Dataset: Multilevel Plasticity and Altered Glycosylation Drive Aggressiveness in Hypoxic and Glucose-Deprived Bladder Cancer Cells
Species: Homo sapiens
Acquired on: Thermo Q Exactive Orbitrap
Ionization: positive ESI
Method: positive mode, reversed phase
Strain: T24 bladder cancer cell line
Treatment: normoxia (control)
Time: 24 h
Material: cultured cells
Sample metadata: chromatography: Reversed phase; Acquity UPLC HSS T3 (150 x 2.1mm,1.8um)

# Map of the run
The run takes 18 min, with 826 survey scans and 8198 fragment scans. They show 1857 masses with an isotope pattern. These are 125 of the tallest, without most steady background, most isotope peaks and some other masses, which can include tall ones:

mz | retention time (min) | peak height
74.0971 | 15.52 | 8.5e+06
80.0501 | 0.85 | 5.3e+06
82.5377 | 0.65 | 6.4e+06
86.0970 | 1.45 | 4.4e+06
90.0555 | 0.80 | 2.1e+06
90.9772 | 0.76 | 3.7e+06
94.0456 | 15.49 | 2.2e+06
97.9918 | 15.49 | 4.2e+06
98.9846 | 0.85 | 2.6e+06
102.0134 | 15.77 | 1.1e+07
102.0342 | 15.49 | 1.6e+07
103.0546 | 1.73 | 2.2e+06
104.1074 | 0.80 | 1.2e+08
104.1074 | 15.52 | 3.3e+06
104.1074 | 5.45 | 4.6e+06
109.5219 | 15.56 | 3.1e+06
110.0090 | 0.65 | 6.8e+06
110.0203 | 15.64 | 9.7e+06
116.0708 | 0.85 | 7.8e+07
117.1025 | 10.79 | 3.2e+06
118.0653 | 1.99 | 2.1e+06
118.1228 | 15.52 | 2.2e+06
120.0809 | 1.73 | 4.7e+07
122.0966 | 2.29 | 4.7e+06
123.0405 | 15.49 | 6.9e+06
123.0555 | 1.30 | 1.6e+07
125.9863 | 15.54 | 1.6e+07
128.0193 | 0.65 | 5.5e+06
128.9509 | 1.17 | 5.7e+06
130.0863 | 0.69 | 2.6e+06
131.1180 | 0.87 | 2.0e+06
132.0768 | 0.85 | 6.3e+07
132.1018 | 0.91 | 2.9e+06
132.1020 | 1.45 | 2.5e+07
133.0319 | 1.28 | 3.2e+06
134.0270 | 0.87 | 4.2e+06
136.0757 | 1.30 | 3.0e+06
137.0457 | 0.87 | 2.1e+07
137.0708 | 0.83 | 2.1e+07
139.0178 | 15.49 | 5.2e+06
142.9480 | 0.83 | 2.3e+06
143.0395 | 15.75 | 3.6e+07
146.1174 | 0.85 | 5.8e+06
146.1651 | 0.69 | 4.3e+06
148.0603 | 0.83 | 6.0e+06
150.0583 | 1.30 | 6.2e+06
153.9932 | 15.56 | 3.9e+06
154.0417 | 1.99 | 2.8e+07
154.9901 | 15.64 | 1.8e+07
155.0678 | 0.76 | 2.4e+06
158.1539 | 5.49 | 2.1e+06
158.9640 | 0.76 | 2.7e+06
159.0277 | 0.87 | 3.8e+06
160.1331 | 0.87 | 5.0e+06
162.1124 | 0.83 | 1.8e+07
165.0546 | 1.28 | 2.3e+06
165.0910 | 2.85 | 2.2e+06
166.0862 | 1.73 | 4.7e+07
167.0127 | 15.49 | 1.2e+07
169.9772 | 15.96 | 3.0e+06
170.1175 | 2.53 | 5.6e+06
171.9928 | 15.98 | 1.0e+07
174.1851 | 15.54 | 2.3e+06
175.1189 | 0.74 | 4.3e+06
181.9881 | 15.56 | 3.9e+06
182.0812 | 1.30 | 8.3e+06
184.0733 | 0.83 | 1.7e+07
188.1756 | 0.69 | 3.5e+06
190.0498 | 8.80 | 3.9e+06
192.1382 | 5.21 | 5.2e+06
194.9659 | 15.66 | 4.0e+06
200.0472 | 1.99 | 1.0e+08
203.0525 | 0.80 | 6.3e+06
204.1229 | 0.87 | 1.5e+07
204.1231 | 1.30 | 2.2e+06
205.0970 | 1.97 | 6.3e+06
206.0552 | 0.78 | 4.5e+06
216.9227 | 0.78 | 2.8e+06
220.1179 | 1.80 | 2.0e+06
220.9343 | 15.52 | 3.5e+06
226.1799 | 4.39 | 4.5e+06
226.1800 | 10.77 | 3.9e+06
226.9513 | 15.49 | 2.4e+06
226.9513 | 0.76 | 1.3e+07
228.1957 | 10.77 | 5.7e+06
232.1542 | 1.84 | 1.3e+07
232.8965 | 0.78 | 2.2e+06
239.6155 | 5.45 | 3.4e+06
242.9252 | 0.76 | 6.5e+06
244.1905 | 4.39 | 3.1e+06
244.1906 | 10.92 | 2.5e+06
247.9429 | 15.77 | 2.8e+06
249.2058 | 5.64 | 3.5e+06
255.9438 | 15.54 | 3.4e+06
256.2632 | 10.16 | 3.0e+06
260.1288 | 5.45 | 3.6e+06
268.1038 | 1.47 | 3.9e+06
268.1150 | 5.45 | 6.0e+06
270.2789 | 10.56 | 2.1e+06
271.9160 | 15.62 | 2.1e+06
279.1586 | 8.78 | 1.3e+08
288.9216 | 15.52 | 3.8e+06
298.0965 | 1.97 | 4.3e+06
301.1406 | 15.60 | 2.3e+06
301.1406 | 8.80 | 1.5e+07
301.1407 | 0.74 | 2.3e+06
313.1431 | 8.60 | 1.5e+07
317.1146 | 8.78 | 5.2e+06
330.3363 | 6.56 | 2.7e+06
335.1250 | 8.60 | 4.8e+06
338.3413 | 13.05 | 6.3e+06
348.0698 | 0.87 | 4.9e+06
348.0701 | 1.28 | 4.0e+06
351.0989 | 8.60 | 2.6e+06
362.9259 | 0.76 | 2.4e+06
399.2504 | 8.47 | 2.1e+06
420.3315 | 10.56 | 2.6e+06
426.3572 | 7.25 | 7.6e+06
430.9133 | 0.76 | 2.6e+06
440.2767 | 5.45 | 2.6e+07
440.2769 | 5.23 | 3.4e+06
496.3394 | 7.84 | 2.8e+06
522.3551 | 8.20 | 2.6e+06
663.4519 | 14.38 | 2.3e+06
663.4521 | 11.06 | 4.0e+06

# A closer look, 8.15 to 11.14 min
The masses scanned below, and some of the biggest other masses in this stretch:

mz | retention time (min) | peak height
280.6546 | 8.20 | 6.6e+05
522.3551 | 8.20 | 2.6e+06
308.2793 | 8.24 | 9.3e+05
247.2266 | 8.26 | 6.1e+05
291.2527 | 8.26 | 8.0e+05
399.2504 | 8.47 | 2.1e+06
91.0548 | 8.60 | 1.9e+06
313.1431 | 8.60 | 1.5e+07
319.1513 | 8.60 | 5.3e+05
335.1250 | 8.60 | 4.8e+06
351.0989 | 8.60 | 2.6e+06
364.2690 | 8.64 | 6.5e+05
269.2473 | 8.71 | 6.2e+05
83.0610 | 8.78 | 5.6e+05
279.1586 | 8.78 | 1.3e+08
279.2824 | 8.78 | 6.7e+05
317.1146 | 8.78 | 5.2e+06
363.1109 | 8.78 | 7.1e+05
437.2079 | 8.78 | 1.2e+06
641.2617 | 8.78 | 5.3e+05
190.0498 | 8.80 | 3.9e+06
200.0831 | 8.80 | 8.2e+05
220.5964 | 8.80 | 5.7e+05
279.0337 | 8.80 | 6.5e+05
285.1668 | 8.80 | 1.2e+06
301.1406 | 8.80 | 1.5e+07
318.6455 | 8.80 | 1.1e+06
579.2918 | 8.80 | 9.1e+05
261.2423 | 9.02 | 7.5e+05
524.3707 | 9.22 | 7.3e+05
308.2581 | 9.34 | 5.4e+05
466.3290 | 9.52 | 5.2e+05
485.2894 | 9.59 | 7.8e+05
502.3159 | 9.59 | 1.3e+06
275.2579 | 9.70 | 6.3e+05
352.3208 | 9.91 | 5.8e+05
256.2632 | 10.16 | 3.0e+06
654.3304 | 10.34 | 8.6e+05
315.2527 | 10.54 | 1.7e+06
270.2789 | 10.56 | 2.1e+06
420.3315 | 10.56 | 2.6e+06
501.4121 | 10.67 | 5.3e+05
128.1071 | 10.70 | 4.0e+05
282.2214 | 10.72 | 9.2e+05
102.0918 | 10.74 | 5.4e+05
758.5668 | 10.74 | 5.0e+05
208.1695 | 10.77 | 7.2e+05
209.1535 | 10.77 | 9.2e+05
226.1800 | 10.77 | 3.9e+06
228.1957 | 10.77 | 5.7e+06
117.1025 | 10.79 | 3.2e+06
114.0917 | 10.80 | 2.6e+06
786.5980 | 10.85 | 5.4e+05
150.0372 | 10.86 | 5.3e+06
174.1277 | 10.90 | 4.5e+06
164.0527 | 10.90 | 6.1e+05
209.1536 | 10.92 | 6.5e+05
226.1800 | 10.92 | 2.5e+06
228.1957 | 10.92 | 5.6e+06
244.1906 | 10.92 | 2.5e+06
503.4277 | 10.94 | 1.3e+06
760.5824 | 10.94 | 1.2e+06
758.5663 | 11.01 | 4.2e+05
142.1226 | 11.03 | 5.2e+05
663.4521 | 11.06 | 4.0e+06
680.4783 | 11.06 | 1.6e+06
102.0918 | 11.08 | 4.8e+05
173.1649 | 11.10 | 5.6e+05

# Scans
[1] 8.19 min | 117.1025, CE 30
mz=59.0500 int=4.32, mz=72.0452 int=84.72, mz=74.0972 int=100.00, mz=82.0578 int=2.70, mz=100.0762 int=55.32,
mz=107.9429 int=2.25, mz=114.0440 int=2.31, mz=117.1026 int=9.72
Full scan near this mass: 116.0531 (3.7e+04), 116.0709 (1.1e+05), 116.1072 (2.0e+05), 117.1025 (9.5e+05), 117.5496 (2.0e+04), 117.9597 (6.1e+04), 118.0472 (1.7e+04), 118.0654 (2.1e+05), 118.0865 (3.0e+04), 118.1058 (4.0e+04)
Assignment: Likely 1,1-diethylurea, CCN(CC)C(N)=O (C5H12N2O, [M+H]+). Likely class: Organic carbonic acids and derivatives.
Chance of each structure for C5H12N2O [M+H]+:
1,1-diethylurea, CCN(CC)C(N)=O (0.75)
other (0.25)
Assigned peaks:
117.1026: C5H13N2O+ (precursor)
100.0762: C5H10NO+ (NH3 lost)
74.0972: C4H12N+ (HNCO lost)
72.0452: C3H6NO+ (C2H7N lost)
59.0500: C3H7O+ (C2H6N2 lost)

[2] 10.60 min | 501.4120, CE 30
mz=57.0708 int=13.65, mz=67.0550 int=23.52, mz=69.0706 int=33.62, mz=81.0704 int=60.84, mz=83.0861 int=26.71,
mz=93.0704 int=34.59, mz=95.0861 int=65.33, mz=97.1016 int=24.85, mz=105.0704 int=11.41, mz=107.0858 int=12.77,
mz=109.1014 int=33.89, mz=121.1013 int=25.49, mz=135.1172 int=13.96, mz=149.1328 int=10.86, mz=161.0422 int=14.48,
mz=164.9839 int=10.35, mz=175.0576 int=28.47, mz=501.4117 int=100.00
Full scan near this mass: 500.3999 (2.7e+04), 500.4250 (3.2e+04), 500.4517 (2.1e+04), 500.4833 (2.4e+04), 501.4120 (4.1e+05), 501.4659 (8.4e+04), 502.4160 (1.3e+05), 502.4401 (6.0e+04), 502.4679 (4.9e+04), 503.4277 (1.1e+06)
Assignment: The ion is best explained as C33H57OS+.
Assigned peaks:
501.4117: C33H57OS+ (precursor)
175.0576: C11H11S+
161.0422: C10H9S+
149.1328: C11H17+
135.1172: C10H15+
121.1013: C9H13+
109.1014: C8H13+
107.0858: C8H11+
105.0704: C8H9+
97.1016: C7H13+
95.0861: C7H11+
93.0704: C7H9+
83.0861: C6H11+
81.0704: C6H9+
69.0706: C5H9+
67.0550: C5H7+
57.0708: C4H9+

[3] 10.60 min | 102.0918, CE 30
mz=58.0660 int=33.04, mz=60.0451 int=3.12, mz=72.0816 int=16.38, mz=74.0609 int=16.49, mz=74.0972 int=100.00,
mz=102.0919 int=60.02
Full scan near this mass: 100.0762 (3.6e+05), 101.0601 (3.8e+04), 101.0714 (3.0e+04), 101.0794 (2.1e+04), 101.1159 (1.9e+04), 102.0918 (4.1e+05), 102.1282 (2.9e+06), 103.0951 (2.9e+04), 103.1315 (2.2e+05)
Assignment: Composition C5H12NO+; not identified further.
Assigned peaks:
102.0919: C5H12NO+ (precursor)
74.0972: C4H12N+ (CO lost)
74.0609: C3H8NO+ (C2H4 lost)
72.0816: C4H10N+ (CH2O lost)
58.0660: C3H8N+ (C2H4O lost)

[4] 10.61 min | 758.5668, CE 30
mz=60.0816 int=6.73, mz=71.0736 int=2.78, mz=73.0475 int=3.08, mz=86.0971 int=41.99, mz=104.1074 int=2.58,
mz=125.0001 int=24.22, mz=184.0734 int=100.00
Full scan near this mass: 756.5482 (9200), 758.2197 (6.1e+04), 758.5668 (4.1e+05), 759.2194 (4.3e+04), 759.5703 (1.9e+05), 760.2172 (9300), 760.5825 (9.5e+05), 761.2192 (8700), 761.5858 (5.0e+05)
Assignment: Fragments are those of a phosphatidylcholine. Mass fits PC 34:2, C42H80NO8P, as [M+H]+. Only the total of carbons and double bonds is known.
Assigned peaks:
184.0734: C5H15NO4P+
125.0001: C2H6O4P+
86.0971: C5H12N+
60.0816: C3H10N+

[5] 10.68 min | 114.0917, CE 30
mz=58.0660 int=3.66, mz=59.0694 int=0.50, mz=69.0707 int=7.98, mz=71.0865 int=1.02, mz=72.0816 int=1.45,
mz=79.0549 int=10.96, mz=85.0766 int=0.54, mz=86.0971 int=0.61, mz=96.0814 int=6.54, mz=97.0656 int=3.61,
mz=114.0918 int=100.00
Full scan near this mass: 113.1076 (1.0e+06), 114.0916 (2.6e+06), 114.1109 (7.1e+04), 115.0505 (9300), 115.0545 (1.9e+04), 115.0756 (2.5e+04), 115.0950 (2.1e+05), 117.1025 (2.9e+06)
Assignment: C6H11NO, seen as [M+H]+. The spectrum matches Caprolactam, O=C1CCCCCN1 (MSI level 2). Alternative with the same formula: Cyclohexanone oxime (ON=C1CCCCC1). Class: Organoheterocyclic compounds / Lactams.
Assigned peaks:
114.0918: C6H12NO+ (precursor)
97.0656: C6H9O+ (NH3 lost)
96.0814: C6H10N+ (H2O lost)
86.0971: C5H12N+ (CO lost)
79.0549: C6H7+ (H2O + NH3 lost)
72.0816: C4H10N+ (C2H2O lost)
71.0865: C5H11+ (HNCO lost)
69.0707: C5H9+ (CH3NO lost)

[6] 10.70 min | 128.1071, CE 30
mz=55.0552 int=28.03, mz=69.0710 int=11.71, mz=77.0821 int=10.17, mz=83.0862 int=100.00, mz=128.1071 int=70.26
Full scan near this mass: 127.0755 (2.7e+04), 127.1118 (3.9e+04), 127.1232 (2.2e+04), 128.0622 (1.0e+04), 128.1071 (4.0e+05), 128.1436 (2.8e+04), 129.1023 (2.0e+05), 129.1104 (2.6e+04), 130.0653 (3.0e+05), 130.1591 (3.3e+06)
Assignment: Composition C7H14NO+; not identified further.
Assigned peaks:
128.1071: C7H14NO+ (precursor)
83.0862: C6H11+ (CH3NO lost)
69.0710: C5H9+ (C2H5NO lost)
55.0552: C4H7+ (C3H7NO lost)

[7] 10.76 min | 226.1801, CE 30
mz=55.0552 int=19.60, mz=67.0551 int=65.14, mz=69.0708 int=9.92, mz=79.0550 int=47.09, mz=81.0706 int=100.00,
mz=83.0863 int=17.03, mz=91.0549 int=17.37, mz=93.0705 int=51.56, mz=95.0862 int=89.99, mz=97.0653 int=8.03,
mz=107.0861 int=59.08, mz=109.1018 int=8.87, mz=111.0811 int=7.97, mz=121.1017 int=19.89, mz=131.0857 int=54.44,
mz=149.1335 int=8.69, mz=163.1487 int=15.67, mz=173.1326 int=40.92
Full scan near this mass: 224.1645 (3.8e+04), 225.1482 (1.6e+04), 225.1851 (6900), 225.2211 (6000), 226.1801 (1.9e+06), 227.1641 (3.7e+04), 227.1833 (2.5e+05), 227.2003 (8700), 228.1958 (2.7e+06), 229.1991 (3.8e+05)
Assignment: Composition C13H24NO2+; not identified further.
Assigned peaks:
173.1326: C13H17+ (2 H2O + NH3 lost)
163.1487: C12H19+ (CH5NO2 lost)
149.1335: C11H17+ (C2H7NO2 lost)
131.0857: C10H11+
121.1017: C9H13+
111.0811: C7H11O+
109.1018: C8H13+
107.0861: C8H11+
97.0653: C6H9O+
95.0862: C7H11+
93.0705: C7H9+
91.0549: C7H7+
83.0863: C6H11+
81.0706: C6H9+
79.0550: C6H7+
69.0708: C5H9+
67.0551: C5H7+
55.0552: C4H7+

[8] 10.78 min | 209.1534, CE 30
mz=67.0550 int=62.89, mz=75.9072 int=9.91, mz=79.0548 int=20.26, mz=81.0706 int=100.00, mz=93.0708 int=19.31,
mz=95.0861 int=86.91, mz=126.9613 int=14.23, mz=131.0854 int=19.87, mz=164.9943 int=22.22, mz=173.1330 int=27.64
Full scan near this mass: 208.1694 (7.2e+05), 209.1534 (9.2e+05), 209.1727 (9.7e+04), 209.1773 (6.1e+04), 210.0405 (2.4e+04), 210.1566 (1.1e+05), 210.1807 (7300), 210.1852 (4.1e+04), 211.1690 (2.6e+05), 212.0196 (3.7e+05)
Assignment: Composition C13H21O2+; not identified further.
Assigned peaks:
173.1330: C13H17+ (2 H2O lost)
131.0854: C10H11+
95.0861: C7H11+
93.0708: C7H9+
81.0706: C6H9+
79.0548: C6H7+
67.0550: C5H7+

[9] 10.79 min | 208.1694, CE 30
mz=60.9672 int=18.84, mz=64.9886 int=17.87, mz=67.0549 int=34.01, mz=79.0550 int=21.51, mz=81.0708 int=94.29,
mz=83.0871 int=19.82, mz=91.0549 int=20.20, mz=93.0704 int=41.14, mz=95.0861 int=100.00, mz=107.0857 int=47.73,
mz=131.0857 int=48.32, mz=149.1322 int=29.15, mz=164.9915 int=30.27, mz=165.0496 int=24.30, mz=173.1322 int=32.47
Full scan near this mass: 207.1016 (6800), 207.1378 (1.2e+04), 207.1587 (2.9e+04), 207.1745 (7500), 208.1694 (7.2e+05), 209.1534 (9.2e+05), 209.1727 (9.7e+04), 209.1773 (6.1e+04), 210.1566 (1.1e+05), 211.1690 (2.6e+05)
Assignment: Composition C13H22NO+; not identified further.
Assigned peaks:
173.1322: C13H17+ (H2O + NH3 lost)
149.1322: C11H17+ (C2H5NO lost)
131.0857: C10H11+
107.0857: C8H11+
95.0861: C7H11+
93.0704: C7H9+
91.0549: C7H7+
81.0708: C6H9+
79.0550: C6H7+
67.0549: C5H7+

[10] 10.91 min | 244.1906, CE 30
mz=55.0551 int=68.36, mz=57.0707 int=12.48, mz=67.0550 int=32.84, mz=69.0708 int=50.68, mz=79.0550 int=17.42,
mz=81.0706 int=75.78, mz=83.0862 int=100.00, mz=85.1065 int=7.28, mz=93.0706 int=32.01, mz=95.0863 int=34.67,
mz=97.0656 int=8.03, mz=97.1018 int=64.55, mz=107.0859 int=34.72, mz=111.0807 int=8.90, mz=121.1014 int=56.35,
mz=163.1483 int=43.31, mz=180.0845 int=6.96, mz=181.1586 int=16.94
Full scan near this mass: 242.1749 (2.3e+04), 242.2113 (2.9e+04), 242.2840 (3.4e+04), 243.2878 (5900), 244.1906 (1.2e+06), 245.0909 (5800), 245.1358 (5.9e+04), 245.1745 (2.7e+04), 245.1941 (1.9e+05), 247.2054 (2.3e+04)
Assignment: Composition C13H26NO3+; not identified further. Likely class: Fatty Acyls.
Assigned peaks:
181.1586: C12H21O+ (CH5NO2 lost)
163.1483: C12H19+
121.1014: C9H13+
111.0807: C7H11O+
107.0859: C8H11+
97.1018: C7H13+
97.0656: C6H9O+
95.0863: C7H11+
93.0706: C7H9+
83.0862: C6H11+
81.0706: C6H9+
79.0550: C6H7+
69.0708: C5H9+
67.0550: C5H7+
57.0707: C4H9+
55.0551: C4H7+

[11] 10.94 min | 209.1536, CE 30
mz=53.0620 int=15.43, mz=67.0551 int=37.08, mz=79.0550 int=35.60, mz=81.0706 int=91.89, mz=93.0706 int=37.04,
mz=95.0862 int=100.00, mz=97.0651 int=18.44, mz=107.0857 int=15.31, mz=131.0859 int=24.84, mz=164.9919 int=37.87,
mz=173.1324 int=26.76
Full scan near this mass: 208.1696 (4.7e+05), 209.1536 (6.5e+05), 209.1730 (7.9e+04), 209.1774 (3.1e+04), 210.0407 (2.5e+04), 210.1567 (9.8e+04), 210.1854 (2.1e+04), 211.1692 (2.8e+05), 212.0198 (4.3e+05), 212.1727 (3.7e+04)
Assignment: Composition C13H21O2+; not identified further.
Assigned peaks:
173.1324: C13H17+ (2 H2O lost)
131.0859: C10H11+
107.0857: C8H11+
97.0651: C6H9O+
95.0862: C7H11+
93.0706: C7H9+
81.0706: C6H9+
79.0550: C6H7+
67.0551: C5H7+

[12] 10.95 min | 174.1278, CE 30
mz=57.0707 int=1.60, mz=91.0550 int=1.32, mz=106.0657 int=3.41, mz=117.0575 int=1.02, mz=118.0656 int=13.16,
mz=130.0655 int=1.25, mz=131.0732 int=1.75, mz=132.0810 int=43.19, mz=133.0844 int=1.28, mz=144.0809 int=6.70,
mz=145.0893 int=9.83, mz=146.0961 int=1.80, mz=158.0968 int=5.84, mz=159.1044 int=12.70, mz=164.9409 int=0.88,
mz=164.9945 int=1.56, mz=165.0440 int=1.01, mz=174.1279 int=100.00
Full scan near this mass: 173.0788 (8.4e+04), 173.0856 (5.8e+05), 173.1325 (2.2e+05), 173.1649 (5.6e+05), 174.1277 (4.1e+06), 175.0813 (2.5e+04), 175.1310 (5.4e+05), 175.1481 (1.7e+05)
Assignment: Neutral formula C12H15N ([M+H]+); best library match 2,2,4-Trimethyl-1,2-dihydroquinoline, SMILES CC1=CC(C)(C)Nc2ccccc21. Isomers are not excluded. (Organoheterocyclic compounds / Quinolines and derivatives).
Assigned peaks:
174.1279: C12H16N+ (precursor)
159.1044: C11H13N+•
158.0968: C11H12N+ (CH4 lost)
145.0893: C10H11N+•
144.0809: C10H10N+ (C2H6 lost)
132.0810: C9H10N+ (C3H6 lost)
118.0656: C8H8N+ (C4H8 lost)

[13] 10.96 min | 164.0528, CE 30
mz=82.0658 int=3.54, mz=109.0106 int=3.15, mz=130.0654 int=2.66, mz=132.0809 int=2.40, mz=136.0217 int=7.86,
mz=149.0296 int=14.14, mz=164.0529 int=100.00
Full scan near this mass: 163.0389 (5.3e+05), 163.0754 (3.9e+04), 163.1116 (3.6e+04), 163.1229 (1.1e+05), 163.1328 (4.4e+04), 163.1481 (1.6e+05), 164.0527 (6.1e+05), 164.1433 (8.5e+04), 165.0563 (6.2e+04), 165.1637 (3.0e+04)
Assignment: Likely formula C9H9NS ([M+H]+, ion C9H10NS+).
Chance of each structure for C9H9NS [M+H]+:
2-ethyl-1,3-benzothiazole, CCc1nc2ccccc2s1 (0.21)
other (0.79)
Assigned peaks:
164.0529: C9H10NS+ (precursor)
149.0296: C8H7NS+•
136.0217: C7H6NS+ (C2H4 lost)
132.0809: C9H10N+ (S lost)
130.0654: C9H8N+ (H2S lost)
109.0106: C6H5S+ (C3H5N lost)
82.0658: C5H8N+ (C4H2S lost)

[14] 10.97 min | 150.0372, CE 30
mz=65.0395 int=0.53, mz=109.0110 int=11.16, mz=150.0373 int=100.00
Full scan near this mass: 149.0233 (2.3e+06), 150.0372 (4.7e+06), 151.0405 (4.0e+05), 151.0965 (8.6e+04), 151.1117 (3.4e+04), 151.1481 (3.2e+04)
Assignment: Composition C8H8NS+; not identified further. Likely class: Benzothiazoles.
Assigned peaks:
150.0373: C8H8NS+ (precursor)
109.0110: C6H5S+ (C2H3N lost)
65.0395: C5H5+ (C3H3NS lost)

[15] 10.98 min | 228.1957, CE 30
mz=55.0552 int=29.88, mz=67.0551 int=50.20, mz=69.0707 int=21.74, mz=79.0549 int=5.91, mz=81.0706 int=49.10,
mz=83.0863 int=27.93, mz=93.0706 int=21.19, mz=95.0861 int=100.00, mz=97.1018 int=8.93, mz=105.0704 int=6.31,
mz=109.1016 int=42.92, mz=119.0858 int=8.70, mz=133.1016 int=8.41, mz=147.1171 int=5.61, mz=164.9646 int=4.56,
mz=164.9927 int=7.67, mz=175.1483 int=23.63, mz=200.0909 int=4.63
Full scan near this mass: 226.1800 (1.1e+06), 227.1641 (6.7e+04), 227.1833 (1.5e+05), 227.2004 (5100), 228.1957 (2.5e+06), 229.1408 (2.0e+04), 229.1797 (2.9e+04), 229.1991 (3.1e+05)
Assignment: Composition C13H26NO2+; not identified further.
Assigned peaks:
175.1483: C13H19+ (2 H2O + NH3 lost)
147.1171: C11H15+
133.1016: C10H13+
119.0858: C9H11+
109.1016: C8H13+
105.0704: C8H9+
97.1018: C7H13+
95.0861: C7H11+
93.0706: C7H9+
83.0863: C6H11+
81.0706: C6H9+
79.0549: C6H7+
69.0707: C5H9+
67.0551: C5H7+
55.0552: C4H7+

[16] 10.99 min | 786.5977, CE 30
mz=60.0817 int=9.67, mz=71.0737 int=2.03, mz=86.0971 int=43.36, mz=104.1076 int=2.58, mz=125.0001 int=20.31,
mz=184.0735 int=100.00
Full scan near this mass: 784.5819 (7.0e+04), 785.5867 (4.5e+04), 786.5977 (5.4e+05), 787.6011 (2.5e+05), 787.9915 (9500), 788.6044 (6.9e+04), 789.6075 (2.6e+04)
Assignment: phosphatidylcholine; PC 36:2; C44H84NO8P; [M+H]+. Sum composition; the individual chains are not resolved.
Assigned peaks:
184.0735: C5H15NO4P+
125.0001: C2H6O4P+
86.0971: C5H12N+
60.0817: C3H10N+

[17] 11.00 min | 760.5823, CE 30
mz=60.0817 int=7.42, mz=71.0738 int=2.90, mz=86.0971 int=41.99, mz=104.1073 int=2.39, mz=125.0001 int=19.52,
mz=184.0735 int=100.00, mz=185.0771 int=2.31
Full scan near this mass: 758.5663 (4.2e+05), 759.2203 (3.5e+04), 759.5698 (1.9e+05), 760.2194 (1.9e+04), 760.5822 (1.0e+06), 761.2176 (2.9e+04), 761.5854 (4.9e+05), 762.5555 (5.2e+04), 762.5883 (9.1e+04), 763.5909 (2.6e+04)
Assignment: Level 3: PC 34:1 | C42H82NO8P | [M+H]+. Only the total of carbons and double bonds is known.
Assigned peaks:
184.0735: C5H15NO4P+
125.0001: C2H6O4P+
86.0971: C5H12N+
60.0817: C3H10N+

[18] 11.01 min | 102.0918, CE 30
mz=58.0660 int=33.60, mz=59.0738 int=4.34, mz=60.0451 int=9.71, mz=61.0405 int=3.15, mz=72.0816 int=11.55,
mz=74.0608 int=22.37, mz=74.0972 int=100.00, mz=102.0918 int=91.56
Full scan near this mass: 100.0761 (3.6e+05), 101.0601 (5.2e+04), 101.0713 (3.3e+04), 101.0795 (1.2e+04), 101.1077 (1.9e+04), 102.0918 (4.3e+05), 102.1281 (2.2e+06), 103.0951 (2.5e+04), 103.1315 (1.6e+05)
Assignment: Composition C5H12NO+; not identified further.
Assigned peaks:
102.0918: C5H12NO+ (precursor)
74.0972: C4H12N+ (CO lost)
74.0608: C3H8NO+ (C2H4 lost)
72.0816: C4H10N+ (CH2O lost)
60.0451: C2H6NO+ (C3H6 lost)
58.0660: C3H8N+ (C2H4O lost)

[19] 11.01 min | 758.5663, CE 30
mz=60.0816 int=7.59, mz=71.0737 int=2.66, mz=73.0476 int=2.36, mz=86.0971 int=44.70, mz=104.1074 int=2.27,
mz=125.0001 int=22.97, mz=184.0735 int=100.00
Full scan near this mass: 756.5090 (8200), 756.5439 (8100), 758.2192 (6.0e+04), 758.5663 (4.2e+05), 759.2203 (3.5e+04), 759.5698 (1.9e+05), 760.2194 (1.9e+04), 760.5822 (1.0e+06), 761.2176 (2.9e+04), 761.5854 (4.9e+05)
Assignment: Lipid: PC 34:2 (C42H80NO8P, [M+H]+). Only the total of carbons and double bonds is known.
Assigned peaks:
184.0735: C5H15NO4P+
125.0001: C2H6O4P+
86.0971: C5H12N+
60.0816: C3H10N+

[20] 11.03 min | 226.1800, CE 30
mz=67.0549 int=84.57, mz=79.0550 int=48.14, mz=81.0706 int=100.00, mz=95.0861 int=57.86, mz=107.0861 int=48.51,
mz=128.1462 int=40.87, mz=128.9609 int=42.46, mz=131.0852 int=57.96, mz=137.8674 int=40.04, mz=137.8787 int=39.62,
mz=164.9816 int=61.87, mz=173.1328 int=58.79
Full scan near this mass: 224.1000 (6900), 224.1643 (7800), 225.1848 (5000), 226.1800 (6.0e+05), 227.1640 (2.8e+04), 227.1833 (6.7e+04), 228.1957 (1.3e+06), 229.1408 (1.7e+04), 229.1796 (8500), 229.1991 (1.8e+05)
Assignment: Composition C13H24NO2+; not identified further.
Assigned peaks:
173.1328: C13H17+ (2 H2O + NH3 lost)
131.0852: C10H11+
107.0861: C8H11+
95.0861: C7H11+
81.0706: C6H9+
79.0550: C6H7+
67.0549: C5H7+

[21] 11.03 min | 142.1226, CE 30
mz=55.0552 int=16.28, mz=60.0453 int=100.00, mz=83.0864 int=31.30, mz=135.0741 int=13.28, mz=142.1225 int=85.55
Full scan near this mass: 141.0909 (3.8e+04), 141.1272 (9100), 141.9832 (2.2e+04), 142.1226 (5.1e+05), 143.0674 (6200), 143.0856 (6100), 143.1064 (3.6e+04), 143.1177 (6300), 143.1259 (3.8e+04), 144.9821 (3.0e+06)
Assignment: Likely formula C8H15NO ([M+H]+, ion C8H16NO+).
Chance of each structure for C8H15NO [M+H]+:
N-Cyclohexylacetamide, CC(=O)NC1CCCCC1 (0.47)
other (0.53)
Assigned peaks:
142.1225: C8H16NO+ (precursor)
83.0864: C6H11+ (C2H5NO lost)
60.0453: C2H6NO+ (C6H10 lost)
55.0552: C4H7+ (C4H9NO lost)

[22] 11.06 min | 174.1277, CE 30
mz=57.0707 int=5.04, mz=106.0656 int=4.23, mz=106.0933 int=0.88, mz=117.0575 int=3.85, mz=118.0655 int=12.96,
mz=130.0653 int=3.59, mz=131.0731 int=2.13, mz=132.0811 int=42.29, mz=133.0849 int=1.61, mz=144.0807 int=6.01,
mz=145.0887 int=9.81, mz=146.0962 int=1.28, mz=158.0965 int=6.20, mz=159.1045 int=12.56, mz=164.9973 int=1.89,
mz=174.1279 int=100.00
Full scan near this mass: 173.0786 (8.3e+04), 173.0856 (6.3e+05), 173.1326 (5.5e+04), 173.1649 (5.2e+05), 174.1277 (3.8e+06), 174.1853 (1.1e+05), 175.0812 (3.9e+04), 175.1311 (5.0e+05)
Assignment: Putatively 2,2,4-Trimethyl-1,2-dihydroquinoline (C12H15N, [M+H]+): CC1=CC(C)(C)Nc2ccccc21. Class: Quinolines and derivatives.
Assigned peaks:
174.1279: C12H16N+ (precursor)
159.1045: C11H13N+•
158.0965: C11H12N+ (CH4 lost)
145.0887: C10H11N+•
144.0807: C10H10N+ (C2H6 lost)
132.0811: C9H10N+ (C3H6 lost)
118.0655: C8H8N+ (C4H8 lost)

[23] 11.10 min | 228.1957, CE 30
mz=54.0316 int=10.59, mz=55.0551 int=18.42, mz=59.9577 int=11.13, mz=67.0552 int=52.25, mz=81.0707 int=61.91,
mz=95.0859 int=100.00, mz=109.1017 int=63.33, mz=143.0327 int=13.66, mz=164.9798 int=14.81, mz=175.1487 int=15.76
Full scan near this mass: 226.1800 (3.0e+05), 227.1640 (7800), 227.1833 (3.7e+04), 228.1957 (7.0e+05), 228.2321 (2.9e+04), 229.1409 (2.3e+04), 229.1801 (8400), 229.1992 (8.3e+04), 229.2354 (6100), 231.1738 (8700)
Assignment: Composition C13H26NO2+; not identified further.
Assigned peaks:
175.1487: C13H19+ (2 H2O + NH3 lost)
109.1017: C8H13+
95.0859: C7H11+
81.0707: C6H9+
67.0552: C5H7+
55.0551: C4H7+

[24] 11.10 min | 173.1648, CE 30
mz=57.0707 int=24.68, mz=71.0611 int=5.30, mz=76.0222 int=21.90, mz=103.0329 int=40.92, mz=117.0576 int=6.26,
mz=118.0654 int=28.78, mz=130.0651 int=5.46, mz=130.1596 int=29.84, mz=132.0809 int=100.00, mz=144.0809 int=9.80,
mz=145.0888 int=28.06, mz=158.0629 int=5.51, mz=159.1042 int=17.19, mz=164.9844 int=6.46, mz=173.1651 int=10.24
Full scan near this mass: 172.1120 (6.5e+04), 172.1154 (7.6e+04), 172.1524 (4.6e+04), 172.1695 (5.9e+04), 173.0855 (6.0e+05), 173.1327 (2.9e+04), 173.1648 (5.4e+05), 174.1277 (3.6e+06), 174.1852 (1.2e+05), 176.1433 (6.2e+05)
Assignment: Small ions: 130.1596 C8H20N+, 71.0611 C3H7N2+, 57.0707 C4H9+. No formula scored well. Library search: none. The spectrum may be mixed.

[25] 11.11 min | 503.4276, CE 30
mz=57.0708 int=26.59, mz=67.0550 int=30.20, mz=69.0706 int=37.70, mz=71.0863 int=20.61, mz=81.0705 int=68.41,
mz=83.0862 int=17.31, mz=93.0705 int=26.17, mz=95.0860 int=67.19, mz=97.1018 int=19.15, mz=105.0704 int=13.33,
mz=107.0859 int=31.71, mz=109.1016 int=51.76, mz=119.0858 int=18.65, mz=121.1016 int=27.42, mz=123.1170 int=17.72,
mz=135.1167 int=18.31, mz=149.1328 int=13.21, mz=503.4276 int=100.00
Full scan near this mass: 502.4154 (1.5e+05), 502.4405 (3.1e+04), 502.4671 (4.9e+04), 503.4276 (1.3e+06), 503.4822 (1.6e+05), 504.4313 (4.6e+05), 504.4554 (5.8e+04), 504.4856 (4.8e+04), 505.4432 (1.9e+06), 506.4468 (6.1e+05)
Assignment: Ranked ion formulas (unconfirmed): C33H59OS+, score 0.51. Top candidate: [M+H]+ of C33H58OS. If C33H59OS+: fragments: 149.1328 C11H17+, 135.1167 C10H15+, 123.1170 C9H15+, 121.1016 C9H13+, 119.0858 C9H11+, 109.1016 C8H13+, 107.0859 C8H11+, 105.0704 C8H9+, 97.1018 C7H13+, 95.0860 C7H11+, 93.0705 C7H9+, 83.0862 C6H11+, 81.0705 C6H9+, 71.0863 C5H11+, 69.0706 C5H9+, 67.0550 C5H7+, 57.0708 C4H9+. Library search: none. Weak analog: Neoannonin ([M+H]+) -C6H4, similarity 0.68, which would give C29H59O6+.

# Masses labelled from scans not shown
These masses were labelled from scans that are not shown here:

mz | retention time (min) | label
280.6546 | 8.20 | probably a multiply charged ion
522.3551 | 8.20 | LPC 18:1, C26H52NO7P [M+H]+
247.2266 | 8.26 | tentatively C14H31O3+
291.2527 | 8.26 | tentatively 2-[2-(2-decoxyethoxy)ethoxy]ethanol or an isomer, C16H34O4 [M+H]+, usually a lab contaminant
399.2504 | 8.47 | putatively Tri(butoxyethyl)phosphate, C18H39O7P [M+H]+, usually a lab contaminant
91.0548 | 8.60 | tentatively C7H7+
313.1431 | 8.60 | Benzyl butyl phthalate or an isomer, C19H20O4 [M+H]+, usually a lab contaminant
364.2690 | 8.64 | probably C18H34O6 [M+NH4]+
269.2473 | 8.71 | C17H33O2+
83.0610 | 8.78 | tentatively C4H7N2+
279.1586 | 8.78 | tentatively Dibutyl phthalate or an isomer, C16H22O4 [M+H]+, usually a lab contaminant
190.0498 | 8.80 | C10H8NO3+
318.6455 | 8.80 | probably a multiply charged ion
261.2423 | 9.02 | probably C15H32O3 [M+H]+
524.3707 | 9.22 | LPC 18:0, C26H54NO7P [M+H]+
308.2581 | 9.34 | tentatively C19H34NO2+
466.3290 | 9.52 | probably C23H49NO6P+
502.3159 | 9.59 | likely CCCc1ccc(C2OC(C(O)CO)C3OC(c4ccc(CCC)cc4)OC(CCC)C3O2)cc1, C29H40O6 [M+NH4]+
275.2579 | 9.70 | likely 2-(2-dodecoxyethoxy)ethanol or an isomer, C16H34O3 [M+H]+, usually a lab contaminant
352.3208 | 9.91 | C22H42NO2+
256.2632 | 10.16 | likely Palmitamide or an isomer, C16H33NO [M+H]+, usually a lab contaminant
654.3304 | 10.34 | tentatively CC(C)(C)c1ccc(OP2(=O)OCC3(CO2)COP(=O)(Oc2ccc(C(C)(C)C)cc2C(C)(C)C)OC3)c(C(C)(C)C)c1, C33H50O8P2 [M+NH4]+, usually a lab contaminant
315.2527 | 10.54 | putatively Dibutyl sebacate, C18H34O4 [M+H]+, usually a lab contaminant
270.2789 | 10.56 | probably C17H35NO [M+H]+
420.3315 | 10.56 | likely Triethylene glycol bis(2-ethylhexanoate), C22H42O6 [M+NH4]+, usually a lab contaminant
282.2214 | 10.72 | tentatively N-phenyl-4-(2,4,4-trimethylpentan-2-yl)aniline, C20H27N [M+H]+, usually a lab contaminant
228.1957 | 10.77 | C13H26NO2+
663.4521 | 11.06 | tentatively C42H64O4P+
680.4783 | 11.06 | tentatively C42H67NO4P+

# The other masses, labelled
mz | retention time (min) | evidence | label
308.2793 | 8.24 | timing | probably [M+NH4]+ of the molecule that gives 291.2527 (tentatively 2-[2-(2-decoxyethoxy)ethoxy]ethanol or an isomer), usually a lab contaminant
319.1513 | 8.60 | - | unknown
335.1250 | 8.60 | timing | probably [M+Na]+ of the molecule that gives 313.1431 (Benzyl butyl phthalate or an isomer), usually a lab contaminant
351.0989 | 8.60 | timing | probably [M+K]+ of the molecule that gives 313.1431 (Benzyl butyl phthalate or an isomer), usually a lab contaminant
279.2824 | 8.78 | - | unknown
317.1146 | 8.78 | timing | probably [M+K]+ of the molecule that gives 279.1586 (tentatively Dibutyl phthalate or an isomer), usually a lab contaminant
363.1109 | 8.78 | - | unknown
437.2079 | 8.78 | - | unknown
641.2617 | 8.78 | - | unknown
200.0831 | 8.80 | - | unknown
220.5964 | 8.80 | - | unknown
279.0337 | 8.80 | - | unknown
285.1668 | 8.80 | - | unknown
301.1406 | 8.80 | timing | probably [M+Na]+ of the molecule that gives 279.1586 (tentatively Dibutyl phthalate or an isomer), usually a lab contaminant
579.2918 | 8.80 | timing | probably [2M+Na]+ of the molecule that gives 279.1586 (tentatively Dibutyl phthalate or an isomer), usually a lab contaminant
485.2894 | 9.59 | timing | probably [M+H]+ of the molecule that gives 502.3159 (C29H40O6)
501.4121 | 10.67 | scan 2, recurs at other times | C33H57OS+ (perhaps background, or a peak's tail)
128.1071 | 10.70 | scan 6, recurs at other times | C7H14NO+ (perhaps background, or a peak's tail)
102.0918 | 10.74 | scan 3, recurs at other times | C5H12NO+ (perhaps background, or a peak's tail)
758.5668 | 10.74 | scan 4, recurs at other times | PC 34:2, C42H80NO8P [M+H]+ (perhaps background, or a peak's tail)
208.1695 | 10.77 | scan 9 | C13H22NO+
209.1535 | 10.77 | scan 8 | C13H21O2+
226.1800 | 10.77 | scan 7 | C13H24NO2+
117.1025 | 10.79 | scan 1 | likely 1,1-diethylurea, C5H12N2O [M+H]+, usually a lab contaminant
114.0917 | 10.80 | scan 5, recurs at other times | putatively Caprolactam or an isomer, C6H11NO [M+H]+, usually a lab contaminant (perhaps background, or a peak's tail)
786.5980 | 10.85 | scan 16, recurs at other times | PC 36:2, C44H84NO8P [M+H]+ (perhaps background, or a peak's tail)
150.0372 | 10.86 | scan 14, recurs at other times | C8H8NS+ (perhaps background, or a peak's tail)
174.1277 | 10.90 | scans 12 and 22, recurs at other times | putatively 2,2,4-Trimethyl-1,2-dihydroquinoline, C12H15N [M+H]+, usually a lab contaminant (perhaps background, or a peak's tail)
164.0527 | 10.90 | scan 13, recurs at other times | probably C9H9NS [M+H]+ (perhaps background, or a peak's tail)
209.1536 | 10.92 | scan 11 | C13H21O2+
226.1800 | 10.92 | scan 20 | C13H24NO2+
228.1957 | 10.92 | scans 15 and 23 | C13H26NO2+
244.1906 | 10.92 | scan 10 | C13H26NO3+
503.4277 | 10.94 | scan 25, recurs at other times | unknown (perhaps background, or a peak's tail)
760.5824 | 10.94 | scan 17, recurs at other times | PC 34:1, C42H82NO8P [M+H]+ (perhaps background, or a peak's tail)
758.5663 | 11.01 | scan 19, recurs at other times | PC 34:2, C42H80NO8P [M+H]+ (perhaps background, or a peak's tail)
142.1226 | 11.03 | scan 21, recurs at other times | probably C8H15NO [M+H]+ (perhaps background, or a peak's tail)
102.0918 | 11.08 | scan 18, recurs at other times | C5H12NO+ (perhaps background, or a peak's tail)
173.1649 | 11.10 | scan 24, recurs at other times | unknown (perhaps background, or a peak's tail)

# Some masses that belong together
- At 8.26 min, 2 masses probably come from one molecule, tentatively 2-[2-(2-decoxyethoxy)ethoxy]ethanol or an isomer (C16H34O4), usually a lab contaminant: 291.2527 [M+H]+ and 308.2793 [M+NH4]+.
- At 8.60 min, 3 masses probably come from one molecule, Benzyl butyl phthalate or an isomer (C19H20O4), usually a lab contaminant: 313.1431 [M+H]+, 335.1250 [M+Na]+ and 351.0989 [M+K]+.
- At 8.78 min, 4 masses probably come from one molecule, tentatively Dibutyl phthalate or an isomer (C16H22O4), usually a lab contaminant: 279.1586 [M+H]+, 301.1406 [M+Na]+, 317.1146 [M+K]+ and 579.2918 [2M+Na]+.
- At 9.59 min, 2 masses probably come from one molecule, likely CCCc1ccc(C2OC(C(O)CO)C3OC(c4ccc(CCC)cc4)OC(CCC)C3O2)cc1 (C29H40O6): 502.3159 [M+NH4]+ and 485.2894 [M+H]+.